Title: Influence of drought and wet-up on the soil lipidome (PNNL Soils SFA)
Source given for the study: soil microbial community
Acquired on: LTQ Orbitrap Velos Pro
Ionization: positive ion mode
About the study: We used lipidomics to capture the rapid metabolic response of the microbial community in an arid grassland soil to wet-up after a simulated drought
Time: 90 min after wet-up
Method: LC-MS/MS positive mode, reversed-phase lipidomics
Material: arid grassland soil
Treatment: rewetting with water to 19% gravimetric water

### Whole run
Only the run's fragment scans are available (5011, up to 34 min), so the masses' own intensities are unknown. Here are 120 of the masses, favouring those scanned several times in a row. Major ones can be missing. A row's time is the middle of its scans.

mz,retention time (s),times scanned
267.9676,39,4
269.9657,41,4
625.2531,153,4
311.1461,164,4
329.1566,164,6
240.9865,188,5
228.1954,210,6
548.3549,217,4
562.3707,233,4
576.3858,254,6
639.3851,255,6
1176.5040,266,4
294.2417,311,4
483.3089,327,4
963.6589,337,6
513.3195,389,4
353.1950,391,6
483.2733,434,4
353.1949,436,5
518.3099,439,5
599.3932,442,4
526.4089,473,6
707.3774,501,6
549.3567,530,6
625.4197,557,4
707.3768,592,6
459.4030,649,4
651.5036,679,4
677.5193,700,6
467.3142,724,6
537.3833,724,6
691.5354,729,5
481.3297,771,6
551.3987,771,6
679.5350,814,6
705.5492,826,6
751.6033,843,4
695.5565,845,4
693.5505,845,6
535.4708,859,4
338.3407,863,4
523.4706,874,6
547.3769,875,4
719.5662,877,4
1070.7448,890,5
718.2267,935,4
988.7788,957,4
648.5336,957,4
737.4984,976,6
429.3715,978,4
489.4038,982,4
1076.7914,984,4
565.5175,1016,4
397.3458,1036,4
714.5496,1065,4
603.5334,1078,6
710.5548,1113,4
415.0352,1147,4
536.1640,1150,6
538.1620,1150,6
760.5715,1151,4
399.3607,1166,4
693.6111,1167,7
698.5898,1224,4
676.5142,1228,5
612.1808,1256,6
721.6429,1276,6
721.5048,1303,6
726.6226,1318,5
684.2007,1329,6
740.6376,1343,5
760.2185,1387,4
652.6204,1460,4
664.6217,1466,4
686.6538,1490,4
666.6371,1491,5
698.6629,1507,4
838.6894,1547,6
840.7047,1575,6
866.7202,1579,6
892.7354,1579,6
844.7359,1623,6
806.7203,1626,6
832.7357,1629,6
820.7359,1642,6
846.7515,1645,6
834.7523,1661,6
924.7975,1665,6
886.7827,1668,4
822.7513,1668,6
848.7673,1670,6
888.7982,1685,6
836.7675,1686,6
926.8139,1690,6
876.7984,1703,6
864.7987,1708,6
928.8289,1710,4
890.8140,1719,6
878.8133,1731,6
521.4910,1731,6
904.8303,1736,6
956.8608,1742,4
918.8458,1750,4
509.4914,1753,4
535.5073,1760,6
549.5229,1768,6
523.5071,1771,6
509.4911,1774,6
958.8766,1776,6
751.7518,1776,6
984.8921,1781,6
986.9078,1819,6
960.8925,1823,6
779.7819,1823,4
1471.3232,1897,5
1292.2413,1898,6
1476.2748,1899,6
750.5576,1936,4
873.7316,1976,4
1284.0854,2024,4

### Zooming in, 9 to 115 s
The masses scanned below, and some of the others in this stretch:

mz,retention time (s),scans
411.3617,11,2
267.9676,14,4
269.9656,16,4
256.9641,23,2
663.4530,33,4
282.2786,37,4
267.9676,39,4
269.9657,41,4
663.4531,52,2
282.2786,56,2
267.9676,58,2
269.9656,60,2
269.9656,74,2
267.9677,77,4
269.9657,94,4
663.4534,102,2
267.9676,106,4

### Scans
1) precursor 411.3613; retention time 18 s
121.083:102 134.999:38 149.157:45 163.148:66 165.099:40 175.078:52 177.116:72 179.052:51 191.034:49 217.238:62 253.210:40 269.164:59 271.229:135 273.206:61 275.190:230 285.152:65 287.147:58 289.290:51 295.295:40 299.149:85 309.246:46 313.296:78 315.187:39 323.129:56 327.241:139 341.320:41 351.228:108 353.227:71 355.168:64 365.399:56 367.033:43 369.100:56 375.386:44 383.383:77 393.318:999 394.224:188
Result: Tentative composition C29H47O+. A better scan would help confirm this. Some main peaks are unassigned, so the spectrum may be mixed.

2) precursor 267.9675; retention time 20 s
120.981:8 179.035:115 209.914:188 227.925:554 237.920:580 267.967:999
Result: Likely inorganic or metal-containing ion.

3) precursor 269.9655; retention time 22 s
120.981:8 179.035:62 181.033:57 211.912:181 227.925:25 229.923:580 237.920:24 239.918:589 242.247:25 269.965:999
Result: Likely inorganic or metal-containing ion.

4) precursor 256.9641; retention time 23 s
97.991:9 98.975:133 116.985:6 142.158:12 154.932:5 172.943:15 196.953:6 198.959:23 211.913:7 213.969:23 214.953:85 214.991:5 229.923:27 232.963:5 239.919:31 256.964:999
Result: Likely inorganic or metal-containing ion.

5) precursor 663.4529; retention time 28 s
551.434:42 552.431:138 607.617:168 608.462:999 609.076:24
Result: Ion formula C42H64O4P+; adduct and structure open. A better scan would help confirm this. Some main peaks are unassigned, so the spectrum may be mixed.

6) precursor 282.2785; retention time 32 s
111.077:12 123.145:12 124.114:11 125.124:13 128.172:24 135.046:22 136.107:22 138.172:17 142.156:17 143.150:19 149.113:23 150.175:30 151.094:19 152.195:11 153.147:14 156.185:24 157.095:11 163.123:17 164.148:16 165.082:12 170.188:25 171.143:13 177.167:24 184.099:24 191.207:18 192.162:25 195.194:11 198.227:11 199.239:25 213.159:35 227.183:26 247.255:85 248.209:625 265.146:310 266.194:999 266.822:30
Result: Tentative composition C18H36NO+. A better scan would help confirm this. Some main peaks are unassigned, so the spectrum may be mixed.

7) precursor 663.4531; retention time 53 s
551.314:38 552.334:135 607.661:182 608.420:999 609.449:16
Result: Ion formula C42H64O4P+; adduct and structure open. A better scan would help confirm this.

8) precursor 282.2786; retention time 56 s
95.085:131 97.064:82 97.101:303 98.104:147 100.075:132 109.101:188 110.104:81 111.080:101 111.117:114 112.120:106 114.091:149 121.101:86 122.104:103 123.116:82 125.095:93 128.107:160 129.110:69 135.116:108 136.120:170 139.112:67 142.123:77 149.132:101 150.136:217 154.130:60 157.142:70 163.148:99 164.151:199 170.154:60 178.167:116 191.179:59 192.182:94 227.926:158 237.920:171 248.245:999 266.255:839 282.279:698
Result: Ion formula C18H36NO+; adduct and structure open. Some main peaks are unassigned, so the spectrum may be mixed.

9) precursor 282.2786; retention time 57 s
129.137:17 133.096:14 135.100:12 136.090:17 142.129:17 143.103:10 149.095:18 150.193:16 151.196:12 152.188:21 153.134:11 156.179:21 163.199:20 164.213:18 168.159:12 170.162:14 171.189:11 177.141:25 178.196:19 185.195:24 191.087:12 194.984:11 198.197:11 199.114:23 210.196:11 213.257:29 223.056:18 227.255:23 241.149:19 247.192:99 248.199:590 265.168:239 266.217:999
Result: Tentative composition C18H36NO+. A better scan would help confirm this. Some main peaks are unassigned, so the spectrum may be mixed.

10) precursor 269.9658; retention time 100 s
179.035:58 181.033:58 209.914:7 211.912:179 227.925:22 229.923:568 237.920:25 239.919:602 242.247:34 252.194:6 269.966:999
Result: Likely inorganic or metal-containing ion.

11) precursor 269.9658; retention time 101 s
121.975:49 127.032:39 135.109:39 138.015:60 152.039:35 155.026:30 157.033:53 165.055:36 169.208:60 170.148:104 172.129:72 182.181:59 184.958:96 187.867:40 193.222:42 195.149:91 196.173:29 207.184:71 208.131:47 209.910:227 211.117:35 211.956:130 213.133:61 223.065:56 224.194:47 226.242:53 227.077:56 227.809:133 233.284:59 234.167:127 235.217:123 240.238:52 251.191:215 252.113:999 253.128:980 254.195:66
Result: Likely inorganic or metal-containing ion. A better scan would help confirm this.

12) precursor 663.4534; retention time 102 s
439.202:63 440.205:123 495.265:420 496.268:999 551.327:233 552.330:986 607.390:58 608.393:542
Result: Ion formula C42H64O4P+; adduct and structure open. Some main peaks are unassigned, so the spectrum may be mixed.

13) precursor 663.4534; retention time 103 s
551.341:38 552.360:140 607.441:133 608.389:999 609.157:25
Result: Ion formula C42H64O4P+; adduct and structure open. A better scan would help confirm this. Some main peaks are unassigned, so the spectrum may be mixed.

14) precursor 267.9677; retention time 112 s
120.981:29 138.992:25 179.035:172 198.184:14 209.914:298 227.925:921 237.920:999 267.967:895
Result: Likely inorganic or metal-containing ion.

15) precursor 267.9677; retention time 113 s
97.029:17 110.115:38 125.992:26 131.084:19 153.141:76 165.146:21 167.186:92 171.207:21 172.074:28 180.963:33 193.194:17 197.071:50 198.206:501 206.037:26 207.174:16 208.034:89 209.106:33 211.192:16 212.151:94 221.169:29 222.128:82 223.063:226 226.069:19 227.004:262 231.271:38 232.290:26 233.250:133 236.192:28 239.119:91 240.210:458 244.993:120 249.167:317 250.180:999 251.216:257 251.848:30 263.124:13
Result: Likely inorganic or metal-containing ion. A better scan would help confirm this.

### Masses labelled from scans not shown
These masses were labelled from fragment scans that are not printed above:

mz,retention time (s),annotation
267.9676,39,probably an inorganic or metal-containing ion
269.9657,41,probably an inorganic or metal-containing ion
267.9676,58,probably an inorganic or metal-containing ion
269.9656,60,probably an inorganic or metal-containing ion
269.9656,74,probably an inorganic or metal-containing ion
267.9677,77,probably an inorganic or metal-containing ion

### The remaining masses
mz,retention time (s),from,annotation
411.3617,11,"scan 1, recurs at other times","tentatively C29H47O+ (the spectrum may be mixed) (perhaps background, or a peak's tail)"
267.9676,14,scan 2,probably an inorganic or metal-containing ion
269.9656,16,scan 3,probably an inorganic or metal-containing ion
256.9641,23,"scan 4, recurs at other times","probably an inorganic or metal-containing ion (perhaps background, or a peak's tail)"
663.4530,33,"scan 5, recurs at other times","probably C42H64O4P+ (the spectrum may be mixed) (perhaps background, or a peak's tail)"
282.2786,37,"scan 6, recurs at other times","tentatively C18H36NO+ (the spectrum may be mixed) (perhaps background, or a peak's tail)"
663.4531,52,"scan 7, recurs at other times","probably C42H64O4P+ (perhaps background, or a peak's tail)"
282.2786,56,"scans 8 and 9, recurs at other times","probably C18H36NO+ (the spectrum may be mixed) (perhaps background, or a peak's tail)"
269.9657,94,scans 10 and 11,probably an inorganic or metal-containing ion
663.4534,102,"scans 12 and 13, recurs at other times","probably C42H64O4P+ (the spectrum may be mixed) (perhaps background, or a peak's tail)"
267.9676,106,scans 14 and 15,probably an inorganic or metal-containing ion